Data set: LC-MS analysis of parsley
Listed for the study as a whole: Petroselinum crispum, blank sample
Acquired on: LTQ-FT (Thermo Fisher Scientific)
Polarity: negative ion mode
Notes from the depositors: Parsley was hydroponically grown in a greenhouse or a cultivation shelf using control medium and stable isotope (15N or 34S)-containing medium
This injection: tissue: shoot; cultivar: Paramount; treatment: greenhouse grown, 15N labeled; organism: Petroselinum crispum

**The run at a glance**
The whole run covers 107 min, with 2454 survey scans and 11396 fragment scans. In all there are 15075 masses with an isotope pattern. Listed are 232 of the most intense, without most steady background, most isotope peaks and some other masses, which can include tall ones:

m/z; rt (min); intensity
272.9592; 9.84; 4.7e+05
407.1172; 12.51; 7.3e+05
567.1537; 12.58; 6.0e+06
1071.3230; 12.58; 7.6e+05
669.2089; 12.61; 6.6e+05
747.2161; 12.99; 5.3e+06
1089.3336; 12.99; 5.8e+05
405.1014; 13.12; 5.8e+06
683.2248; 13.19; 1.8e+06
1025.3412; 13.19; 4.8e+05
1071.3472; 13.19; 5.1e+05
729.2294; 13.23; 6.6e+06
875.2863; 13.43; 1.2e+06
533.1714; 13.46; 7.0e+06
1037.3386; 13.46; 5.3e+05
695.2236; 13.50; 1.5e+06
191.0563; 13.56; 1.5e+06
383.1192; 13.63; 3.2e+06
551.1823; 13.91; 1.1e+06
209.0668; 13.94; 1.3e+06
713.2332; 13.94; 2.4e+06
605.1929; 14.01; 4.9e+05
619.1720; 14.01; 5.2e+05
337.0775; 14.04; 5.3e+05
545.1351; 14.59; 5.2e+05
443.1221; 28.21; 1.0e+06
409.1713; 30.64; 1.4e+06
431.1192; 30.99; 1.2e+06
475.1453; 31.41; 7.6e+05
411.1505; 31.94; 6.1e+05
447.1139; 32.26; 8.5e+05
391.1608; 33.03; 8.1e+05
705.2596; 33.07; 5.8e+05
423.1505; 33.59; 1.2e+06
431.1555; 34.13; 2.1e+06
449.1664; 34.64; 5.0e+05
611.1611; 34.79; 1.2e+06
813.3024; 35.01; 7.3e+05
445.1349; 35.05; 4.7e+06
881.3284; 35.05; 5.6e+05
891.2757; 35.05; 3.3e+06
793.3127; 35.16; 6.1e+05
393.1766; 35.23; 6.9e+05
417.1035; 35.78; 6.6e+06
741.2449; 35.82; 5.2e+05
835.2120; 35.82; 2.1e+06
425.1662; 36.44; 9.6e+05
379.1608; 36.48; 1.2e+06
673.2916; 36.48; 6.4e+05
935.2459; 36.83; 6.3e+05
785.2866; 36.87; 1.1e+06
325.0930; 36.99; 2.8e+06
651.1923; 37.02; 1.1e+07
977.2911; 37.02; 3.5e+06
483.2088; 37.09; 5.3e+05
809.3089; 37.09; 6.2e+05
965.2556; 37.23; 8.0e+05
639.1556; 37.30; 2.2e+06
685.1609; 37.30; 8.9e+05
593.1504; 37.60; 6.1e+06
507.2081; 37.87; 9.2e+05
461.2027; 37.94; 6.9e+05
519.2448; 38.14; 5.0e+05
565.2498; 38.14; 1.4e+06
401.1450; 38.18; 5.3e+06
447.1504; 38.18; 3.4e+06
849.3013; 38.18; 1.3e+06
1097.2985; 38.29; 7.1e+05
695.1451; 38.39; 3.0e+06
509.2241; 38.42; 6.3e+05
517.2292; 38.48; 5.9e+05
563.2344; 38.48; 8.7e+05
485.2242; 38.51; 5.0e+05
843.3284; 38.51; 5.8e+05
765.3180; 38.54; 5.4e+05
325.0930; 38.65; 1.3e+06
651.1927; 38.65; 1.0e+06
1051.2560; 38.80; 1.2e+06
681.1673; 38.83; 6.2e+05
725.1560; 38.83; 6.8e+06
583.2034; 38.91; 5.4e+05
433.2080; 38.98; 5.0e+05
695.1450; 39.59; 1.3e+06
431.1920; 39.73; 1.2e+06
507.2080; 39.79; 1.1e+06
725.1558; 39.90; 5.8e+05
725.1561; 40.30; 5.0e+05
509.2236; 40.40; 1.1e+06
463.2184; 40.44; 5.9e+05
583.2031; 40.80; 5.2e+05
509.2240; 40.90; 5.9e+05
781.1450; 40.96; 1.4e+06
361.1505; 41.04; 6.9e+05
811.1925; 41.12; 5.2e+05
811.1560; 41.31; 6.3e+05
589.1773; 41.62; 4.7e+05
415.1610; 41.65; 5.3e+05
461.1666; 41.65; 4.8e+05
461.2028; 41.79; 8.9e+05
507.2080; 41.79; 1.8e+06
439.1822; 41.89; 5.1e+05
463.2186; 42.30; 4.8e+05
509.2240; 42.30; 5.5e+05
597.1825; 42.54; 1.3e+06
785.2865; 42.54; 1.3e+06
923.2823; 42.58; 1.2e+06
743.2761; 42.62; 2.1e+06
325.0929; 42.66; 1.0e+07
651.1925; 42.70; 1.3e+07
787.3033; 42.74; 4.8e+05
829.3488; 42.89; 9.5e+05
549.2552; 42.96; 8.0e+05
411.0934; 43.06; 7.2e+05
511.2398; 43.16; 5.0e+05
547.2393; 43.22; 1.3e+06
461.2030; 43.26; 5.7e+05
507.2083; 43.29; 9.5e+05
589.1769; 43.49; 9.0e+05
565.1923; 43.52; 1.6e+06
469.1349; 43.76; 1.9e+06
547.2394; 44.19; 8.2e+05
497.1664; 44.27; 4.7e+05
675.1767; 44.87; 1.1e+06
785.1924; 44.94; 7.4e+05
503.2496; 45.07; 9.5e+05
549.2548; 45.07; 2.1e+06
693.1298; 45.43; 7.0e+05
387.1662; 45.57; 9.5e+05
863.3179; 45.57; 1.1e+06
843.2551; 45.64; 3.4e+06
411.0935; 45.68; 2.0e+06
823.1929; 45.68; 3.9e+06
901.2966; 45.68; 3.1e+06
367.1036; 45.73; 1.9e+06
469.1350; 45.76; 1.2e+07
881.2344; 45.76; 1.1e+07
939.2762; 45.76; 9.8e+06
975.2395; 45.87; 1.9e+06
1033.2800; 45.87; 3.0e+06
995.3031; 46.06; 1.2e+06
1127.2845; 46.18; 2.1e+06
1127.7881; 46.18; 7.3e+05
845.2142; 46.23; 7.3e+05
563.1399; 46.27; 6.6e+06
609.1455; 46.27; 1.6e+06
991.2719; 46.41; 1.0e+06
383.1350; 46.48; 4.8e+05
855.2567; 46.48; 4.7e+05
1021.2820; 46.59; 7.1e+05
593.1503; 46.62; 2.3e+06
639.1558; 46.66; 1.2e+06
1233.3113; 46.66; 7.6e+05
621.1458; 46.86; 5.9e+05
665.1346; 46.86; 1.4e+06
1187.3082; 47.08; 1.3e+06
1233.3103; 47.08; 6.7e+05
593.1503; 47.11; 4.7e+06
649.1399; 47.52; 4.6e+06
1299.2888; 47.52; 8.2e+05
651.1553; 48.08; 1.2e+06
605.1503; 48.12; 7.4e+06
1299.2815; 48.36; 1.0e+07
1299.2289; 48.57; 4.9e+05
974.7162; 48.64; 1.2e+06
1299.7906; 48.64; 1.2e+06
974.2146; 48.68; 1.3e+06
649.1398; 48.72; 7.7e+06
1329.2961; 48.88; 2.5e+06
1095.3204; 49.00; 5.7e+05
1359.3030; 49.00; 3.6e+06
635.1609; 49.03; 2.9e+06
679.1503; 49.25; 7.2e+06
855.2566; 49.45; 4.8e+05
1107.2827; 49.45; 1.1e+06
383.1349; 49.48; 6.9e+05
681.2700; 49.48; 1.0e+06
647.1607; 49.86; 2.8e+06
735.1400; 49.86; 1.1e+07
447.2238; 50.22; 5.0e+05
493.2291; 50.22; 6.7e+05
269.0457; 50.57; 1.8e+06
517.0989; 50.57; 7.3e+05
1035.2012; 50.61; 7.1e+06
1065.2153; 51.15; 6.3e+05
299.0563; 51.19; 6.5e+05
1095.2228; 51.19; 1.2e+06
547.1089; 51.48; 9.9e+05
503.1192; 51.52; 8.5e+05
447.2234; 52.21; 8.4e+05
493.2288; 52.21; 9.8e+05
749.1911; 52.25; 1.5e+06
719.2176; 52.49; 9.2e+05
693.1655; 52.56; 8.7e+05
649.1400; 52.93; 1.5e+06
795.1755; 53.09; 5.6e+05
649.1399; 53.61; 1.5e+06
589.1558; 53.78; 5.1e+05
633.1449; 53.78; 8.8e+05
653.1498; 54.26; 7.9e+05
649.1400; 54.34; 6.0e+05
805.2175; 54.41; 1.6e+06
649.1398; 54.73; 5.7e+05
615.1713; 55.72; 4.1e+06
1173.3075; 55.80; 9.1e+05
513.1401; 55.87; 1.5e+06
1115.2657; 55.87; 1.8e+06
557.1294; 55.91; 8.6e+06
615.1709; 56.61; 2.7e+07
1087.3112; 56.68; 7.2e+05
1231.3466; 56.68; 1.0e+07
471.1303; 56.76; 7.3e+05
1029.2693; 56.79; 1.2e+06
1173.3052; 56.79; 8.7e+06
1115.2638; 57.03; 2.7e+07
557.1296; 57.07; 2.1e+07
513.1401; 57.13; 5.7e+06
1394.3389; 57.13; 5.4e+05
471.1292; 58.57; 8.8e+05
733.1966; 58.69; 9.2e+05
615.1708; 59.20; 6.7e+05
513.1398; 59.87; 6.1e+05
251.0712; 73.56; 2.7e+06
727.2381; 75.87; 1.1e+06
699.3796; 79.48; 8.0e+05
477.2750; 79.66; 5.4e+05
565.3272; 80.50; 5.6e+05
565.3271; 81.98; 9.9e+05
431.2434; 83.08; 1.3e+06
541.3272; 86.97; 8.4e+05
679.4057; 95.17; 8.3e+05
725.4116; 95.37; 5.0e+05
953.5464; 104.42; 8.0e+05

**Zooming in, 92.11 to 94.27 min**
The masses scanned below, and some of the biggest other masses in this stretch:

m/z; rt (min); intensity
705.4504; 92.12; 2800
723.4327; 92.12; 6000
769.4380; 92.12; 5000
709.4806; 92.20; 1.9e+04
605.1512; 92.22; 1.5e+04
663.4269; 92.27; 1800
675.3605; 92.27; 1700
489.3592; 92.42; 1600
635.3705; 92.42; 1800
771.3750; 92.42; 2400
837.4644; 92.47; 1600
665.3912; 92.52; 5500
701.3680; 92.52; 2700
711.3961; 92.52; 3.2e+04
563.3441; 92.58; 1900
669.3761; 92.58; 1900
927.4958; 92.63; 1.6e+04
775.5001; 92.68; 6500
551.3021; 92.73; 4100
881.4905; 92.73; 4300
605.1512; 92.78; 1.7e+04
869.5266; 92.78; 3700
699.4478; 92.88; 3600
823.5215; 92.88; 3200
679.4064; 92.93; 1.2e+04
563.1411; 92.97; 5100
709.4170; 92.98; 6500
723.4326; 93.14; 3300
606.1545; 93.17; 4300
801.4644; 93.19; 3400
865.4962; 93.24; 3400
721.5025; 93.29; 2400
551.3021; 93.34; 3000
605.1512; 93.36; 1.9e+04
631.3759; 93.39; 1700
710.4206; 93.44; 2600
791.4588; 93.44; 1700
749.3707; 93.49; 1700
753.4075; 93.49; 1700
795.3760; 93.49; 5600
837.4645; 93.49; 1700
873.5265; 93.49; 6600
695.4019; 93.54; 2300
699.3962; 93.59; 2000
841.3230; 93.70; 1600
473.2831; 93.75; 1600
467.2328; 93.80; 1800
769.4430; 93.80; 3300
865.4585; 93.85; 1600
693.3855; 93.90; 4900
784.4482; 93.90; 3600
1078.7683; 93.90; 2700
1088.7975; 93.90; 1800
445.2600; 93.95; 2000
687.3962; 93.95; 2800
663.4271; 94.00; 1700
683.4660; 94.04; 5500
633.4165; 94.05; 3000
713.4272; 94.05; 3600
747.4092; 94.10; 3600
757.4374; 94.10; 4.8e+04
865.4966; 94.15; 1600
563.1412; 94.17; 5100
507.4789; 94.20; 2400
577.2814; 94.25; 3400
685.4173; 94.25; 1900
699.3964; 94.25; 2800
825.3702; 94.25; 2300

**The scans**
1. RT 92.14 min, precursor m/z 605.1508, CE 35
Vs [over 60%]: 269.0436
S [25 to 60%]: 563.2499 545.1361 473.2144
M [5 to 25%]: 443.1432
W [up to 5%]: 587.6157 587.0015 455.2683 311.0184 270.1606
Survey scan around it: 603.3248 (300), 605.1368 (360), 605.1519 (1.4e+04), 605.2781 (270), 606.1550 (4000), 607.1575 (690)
Tentative composition C28H29O15-. This scan alone may not settle the call. Much of the strong signal is not assigned to this ion.

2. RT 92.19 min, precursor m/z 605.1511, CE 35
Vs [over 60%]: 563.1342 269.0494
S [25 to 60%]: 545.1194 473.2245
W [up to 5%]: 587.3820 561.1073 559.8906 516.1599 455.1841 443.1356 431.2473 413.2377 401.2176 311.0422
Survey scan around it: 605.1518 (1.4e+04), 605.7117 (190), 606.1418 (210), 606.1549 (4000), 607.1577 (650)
Likely formula C28H30O15 ([M-H]-, ion C28H29O15-). Much of the strong signal is not assigned to this ion.

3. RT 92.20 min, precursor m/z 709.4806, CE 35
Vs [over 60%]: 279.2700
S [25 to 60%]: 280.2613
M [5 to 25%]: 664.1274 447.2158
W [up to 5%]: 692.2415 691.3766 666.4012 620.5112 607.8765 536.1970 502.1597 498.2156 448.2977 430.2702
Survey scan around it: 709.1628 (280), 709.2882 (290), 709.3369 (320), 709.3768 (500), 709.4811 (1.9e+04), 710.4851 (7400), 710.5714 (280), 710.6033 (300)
Tentatively CCCCCC=CCC=CCCCCCCCC(=O)OCC(COP(=O)(O)OC)OC(=O)CCCCCCCC=CCC=CCCCCC or a related isomer (C40H71O8P, [M-H]-). This scan alone may not settle the call. Confidence 0.53.
Assigned peaks: 447.2158 = C21H36O8P-; 279.2700 = C19H35O-

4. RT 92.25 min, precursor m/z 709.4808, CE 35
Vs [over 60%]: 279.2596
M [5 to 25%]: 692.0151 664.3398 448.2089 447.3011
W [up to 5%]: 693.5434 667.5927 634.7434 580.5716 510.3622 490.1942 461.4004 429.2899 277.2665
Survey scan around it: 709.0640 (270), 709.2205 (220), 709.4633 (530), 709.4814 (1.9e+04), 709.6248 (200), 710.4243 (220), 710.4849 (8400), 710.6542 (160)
Tentative composition C40H70O8P-. This scan alone may not settle the call. Much of the strong signal is not assigned to this ion.

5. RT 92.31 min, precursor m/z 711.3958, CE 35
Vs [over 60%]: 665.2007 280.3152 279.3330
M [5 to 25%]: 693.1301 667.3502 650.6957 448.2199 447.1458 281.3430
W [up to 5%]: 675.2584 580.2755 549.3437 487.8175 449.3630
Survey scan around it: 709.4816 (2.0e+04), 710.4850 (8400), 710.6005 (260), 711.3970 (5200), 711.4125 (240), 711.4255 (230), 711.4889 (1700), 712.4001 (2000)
Tentative composition C37H59O13-. Much of the strong signal is not assigned to this ion.

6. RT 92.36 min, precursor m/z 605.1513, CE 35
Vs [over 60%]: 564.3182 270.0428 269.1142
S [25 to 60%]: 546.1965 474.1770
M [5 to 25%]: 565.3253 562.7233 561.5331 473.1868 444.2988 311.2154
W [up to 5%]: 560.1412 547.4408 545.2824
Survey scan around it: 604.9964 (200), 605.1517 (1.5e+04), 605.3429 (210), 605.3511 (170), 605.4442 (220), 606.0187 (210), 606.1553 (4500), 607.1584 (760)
Tentative composition C28H29O15-. This scan alone may not settle the call. Much of the strong signal is not assigned to this ion.

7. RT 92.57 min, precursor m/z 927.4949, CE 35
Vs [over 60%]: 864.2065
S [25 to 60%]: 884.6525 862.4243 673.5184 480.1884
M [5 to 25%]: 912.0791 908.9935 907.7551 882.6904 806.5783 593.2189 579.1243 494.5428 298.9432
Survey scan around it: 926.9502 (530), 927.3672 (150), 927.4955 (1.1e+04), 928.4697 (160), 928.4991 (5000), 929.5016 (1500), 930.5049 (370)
Tentative composition C47H75O18-. This scan alone may not settle the call. Much of the strong signal is not assigned to this ion.

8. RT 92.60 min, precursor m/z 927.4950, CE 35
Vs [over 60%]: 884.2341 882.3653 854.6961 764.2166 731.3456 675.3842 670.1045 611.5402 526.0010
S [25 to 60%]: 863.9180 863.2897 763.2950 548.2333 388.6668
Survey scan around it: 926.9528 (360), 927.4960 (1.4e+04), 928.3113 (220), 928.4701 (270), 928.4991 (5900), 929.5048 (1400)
Tentative composition C47H75O18-. Much of the strong signal is not assigned to this ion.

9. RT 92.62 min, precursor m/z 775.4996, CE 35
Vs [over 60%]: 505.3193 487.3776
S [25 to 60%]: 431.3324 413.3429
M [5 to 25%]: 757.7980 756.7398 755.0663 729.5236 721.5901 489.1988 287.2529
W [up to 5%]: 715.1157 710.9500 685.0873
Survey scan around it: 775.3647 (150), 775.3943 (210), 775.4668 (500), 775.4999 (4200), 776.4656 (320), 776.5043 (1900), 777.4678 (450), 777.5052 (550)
Tentative composition C44H71O11-. Confidence 0.85.
Assigned peaks: 505.3193 = C29H45O7-; 487.3776 = C31H51O4-; 431.3324 = C31H43O-; 413.3429 = C28H45O2-

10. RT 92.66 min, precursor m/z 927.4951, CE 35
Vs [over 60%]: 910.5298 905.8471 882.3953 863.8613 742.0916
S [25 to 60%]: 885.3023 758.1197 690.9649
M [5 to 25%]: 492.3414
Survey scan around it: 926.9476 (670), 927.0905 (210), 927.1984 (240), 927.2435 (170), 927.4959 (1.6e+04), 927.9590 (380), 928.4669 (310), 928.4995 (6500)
Tentative composition C47H75O18-. This scan alone may not settle the call. Much of the strong signal is not assigned to this ion.

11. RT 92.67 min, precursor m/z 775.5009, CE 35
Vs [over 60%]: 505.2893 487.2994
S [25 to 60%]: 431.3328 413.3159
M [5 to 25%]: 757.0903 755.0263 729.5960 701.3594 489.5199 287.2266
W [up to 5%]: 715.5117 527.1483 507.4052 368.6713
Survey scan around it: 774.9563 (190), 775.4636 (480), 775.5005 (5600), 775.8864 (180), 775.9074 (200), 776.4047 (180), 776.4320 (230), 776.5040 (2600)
Tentative composition C44H71O11-. This scan alone may not settle the call. Much of the strong signal is not assigned to this ion.

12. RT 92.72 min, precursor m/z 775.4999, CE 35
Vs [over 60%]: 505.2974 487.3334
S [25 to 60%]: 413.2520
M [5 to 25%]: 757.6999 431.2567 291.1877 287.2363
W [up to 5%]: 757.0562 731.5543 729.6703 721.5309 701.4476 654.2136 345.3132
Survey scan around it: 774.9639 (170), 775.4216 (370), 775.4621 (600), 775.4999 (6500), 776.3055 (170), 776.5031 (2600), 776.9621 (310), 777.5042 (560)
Tentative composition C44H71O11-. This scan alone may not settle the call.

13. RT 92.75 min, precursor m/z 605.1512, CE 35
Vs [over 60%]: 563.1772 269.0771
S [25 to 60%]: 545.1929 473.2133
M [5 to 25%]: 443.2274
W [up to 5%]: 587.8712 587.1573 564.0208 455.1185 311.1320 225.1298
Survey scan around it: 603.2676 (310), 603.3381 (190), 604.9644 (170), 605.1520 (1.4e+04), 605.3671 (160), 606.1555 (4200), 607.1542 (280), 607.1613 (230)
Tentative composition C28H29O15-. Much of the strong signal is not assigned to this ion.

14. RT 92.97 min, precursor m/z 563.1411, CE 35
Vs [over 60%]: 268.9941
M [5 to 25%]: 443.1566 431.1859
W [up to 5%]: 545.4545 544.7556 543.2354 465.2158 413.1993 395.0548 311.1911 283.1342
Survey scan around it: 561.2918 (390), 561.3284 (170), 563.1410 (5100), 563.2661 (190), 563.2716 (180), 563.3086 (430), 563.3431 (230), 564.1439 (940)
Ion formula C26H27O14-; adduct and structure open. This scan alone may not settle the call. Confidence 0.97.
Possible structures for C26H28O14 [M-H]- (probability): 0.12 Apiin, O=c1cc(-c2ccc(O)cc2)oc2cc(OC3OC(CO)C(O)C(O)C3OC3OCC(O)(CO)C3O)cc(O)c12; 0.03 O=c1cc(-c2ccc(O)cc2)oc2cc(OC3OC(CO)C(OC4OCC(O)(CO)C4O)C(O)C3O)cc(O)c12; 0.85 not listed

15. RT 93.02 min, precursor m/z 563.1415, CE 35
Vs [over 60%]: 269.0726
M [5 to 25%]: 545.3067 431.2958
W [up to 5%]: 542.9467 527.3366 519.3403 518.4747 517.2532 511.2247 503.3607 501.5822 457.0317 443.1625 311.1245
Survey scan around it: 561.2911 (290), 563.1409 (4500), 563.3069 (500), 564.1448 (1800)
Ion formula C26H27O14-; adduct and structure open. This scan alone may not settle the call. Much of the strong signal is not assigned to this ion.

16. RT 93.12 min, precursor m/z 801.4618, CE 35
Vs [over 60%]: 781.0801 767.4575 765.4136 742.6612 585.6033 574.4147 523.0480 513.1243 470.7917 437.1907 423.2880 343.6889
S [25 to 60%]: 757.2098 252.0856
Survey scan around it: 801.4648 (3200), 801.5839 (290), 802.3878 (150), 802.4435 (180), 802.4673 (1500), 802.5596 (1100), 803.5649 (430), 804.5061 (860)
Tentative composition C41H69O15-. This scan alone may not settle the call. Much of the strong signal is not assigned to this ion.

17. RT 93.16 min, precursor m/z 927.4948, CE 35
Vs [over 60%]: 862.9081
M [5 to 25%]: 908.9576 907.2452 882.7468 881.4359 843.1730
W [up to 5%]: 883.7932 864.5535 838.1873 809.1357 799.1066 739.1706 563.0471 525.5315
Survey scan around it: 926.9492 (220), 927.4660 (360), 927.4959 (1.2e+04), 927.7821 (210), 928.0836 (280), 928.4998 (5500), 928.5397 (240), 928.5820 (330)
Tentative composition C47H75O18-. Much of the strong signal is not assigned to this ion.

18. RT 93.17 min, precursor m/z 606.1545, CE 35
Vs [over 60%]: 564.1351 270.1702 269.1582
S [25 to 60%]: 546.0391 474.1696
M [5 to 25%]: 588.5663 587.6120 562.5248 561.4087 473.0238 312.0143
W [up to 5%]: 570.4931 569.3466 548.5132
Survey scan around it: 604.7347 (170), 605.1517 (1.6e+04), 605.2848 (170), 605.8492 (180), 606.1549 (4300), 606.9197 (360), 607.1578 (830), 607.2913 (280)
Tentative composition C28H29O15-. The selected precursor is its M+1 isotope peak.

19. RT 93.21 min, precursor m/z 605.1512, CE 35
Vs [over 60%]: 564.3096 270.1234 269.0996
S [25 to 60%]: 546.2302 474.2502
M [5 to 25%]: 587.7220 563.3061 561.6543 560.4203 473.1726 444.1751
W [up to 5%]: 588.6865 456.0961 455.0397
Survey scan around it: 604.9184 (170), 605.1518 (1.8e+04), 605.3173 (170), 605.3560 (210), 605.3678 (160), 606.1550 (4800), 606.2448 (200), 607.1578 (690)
Tentative composition C28H29O15-. This scan alone may not settle the call. Much of the strong signal is not assigned to this ion.

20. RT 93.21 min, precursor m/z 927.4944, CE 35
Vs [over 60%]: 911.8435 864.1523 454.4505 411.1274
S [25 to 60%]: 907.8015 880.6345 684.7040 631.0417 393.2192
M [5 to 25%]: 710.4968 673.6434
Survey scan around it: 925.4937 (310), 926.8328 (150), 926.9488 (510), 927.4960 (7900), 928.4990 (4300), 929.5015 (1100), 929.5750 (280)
Tentative composition C47H75O18-. This scan alone may not settle the call. Much of the strong signal is not assigned to this ion.

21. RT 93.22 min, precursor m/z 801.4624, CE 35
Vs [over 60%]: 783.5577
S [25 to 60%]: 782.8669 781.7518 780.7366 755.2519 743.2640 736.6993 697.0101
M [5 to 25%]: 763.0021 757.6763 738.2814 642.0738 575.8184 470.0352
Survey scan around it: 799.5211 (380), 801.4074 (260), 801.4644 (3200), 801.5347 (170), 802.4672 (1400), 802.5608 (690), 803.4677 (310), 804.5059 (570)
Tentative composition C41H69O15-. This scan alone may not settle the call. Much of the strong signal is not assigned to this ion.

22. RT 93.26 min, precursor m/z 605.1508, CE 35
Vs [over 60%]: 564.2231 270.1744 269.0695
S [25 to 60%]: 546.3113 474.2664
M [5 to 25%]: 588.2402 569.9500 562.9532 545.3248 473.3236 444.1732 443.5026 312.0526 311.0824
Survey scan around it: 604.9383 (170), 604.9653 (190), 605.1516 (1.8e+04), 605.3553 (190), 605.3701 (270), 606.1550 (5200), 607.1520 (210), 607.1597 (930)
Tentative composition C28H29O15-. This scan alone may not settle the call. Much of the strong signal is not assigned to this ion.

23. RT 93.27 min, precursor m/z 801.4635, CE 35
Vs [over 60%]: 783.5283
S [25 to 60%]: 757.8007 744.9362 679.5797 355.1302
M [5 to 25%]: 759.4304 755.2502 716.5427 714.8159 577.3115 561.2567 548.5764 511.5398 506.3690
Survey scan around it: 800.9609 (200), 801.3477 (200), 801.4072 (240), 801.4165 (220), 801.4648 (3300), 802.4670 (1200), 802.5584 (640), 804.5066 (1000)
Tentative composition C41H69O15-. This scan alone may not settle the call. Much of the strong signal is not assigned to this ion.

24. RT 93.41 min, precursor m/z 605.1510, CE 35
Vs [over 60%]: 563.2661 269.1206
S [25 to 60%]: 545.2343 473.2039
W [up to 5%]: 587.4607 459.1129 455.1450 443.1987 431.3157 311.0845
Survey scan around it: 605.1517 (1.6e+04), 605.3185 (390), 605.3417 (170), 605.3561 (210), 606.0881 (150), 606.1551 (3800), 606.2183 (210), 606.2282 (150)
Tentative composition C28H29O15-. This scan alone may not settle the call. Much of the strong signal is not assigned to this ion.

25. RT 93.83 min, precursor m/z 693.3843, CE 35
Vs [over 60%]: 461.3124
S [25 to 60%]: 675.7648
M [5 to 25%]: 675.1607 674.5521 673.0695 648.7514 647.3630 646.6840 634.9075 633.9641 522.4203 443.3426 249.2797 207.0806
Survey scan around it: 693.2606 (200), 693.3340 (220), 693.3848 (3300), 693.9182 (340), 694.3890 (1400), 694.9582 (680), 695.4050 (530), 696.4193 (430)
Tentative composition C37H57O12-. Confidence 0.57.
Assigned peaks: 461.3124 = C24H45O8-; 207.0806 = C15H11O-

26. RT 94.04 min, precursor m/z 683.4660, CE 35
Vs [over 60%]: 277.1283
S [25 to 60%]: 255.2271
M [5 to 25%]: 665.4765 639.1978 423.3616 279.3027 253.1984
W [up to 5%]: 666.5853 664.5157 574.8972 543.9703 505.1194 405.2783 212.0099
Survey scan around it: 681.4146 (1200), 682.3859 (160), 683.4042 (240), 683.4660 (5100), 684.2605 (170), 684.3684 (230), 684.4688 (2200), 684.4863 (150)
Tentative composition C38H68O8P-.

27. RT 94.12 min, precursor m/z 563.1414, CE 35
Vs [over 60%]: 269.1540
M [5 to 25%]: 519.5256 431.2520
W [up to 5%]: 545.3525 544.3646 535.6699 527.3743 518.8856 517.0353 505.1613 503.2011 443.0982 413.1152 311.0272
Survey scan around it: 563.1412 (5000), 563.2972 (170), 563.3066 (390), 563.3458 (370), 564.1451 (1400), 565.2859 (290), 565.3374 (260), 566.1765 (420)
Likely formula C26H28O14 ([M-H]-, ion C26H27O14-). This scan alone may not settle the call. Confidence 0.80.
Possible structures for C26H28O14 [M-H]- (probability): 0.08 Apiin, O=c1cc(-c2ccc(O)cc2)oc2cc(OC3OC(CO)C(O)C(O)C3OC3OCC(O)(CO)C3O)cc(O)c12; 0.03 lucidin 3-O-beta-primveroside, O=C1c2ccccc2C(=O)c2c1cc(OC1OC(COC3OCC(O)C(O)C3O)C(O)C(O)C1O)c(CO)c2O; 0.03 O=c1cc(OC2OC(CO)C(O)C(O)C2OC2OCC(O)(CO)C2O)cc2oc(-c3ccc(O)cc3)cc(O)c1-2; 0.03 Ambocin, O=c1c(-c2ccc(O)cc2)coc2cc(OC3OC(COC4OCC(O)(CO)C4O)C(O)C(O)C3O)cc(O)c12; 0.83 not listed
Assigned peaks: 269.1540 = C18H21O2-

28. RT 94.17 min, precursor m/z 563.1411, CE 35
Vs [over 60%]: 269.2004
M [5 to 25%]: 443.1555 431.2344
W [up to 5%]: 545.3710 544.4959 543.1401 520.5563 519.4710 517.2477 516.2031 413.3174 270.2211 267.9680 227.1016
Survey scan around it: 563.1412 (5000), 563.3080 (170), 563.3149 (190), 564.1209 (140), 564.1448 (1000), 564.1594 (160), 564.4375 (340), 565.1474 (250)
Ion formula C26H27O14-; adduct and structure open. This scan alone may not settle the call. Much of the strong signal is not assigned to this ion.

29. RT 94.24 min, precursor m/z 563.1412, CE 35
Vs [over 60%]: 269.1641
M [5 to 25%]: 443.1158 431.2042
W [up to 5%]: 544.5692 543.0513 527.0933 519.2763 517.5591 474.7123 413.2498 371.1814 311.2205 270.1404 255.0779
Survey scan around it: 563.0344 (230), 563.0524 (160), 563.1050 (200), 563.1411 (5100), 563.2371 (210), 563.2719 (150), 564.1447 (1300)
Tentative composition C26H27O14-. This scan alone may not settle the call. Much of the strong signal is not assigned to this ion.

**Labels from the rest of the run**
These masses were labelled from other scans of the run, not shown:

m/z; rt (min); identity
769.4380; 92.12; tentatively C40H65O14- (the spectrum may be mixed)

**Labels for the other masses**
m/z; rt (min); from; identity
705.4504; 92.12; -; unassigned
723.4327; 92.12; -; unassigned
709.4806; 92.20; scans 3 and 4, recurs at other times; tentatively CCCCCC=CCC=CCCCCCCCC(=O)OCC(COP(=O)(O)OC)OC(=O)CCCCCCCC=CCC=CCCCCC or an isomer, C40H71O8P [M-H]- (perhaps background, or a peak's tail)
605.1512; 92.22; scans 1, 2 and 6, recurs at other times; probably C28H30O15 [M-H]- (the spectrum may be mixed) (perhaps background, or a peak's tail)
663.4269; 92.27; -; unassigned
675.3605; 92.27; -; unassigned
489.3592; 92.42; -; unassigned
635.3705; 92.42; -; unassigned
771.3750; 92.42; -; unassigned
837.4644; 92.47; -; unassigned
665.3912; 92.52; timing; probably [M-H]- of the molecule that gives 711.3961 (tentatively C36H58O11)
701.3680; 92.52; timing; probably [M+Cl]- of the molecule that gives 711.3961 (tentatively C36H58O11)
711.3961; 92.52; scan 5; tentatively C37H59O13- (the spectrum may be mixed), which with 665.3912 and 701.3680 fits [M+HCOO]- of C36H58O11
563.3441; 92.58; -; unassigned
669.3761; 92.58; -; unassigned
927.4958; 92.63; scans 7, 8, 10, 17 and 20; tentatively C47H75O18- (the spectrum may be mixed)
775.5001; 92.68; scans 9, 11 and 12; tentatively C44H71O11-
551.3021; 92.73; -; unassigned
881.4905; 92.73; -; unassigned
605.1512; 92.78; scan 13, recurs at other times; tentatively C28H29O15- (the spectrum may be mixed) (perhaps background, or a peak's tail)
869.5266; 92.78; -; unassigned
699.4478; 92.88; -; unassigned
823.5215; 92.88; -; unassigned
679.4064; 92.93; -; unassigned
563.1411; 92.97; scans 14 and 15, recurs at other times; probably C26H27O14- (perhaps background, or a peak's tail)
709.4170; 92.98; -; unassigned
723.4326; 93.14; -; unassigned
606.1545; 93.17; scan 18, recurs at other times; perhaps an isotope peak of C28H29O15- (perhaps background, or a peak's tail)
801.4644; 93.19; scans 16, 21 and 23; tentatively C41H69O15- (the spectrum may be mixed)
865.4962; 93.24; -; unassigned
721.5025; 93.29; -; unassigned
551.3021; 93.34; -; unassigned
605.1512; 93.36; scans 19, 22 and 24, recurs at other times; tentatively C28H29O15- (the spectrum may be mixed) (perhaps background, or a peak's tail)
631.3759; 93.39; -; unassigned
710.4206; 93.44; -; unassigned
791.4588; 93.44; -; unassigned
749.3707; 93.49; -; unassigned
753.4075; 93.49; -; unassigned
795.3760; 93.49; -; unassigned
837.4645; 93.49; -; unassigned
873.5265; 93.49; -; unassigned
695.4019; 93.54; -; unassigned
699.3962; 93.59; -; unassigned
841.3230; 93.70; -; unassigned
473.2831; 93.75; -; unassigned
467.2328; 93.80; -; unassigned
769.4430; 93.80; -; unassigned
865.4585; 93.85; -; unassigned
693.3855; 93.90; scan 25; tentatively C37H57O12-
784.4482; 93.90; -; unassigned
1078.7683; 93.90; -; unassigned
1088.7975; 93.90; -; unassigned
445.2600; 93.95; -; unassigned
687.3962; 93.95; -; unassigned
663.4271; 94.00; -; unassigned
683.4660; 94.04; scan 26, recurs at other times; tentatively C38H68O8P- (perhaps background, or a peak's tail)
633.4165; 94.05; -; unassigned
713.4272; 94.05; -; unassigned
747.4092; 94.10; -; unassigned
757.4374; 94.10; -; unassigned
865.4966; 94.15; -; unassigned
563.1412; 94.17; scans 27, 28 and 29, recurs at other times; probably C26H28O14 [M-H]- (perhaps background, or a peak's tail)
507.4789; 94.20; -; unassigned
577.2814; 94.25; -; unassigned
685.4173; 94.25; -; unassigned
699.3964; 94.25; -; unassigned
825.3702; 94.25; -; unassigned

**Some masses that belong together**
- At 92.52 min, 3 masses probably come from one molecule, C36H58O11: 711.3961 [M+HCOO]-, 665.3912 [M-H]- and 701.3680 [M+Cl]-.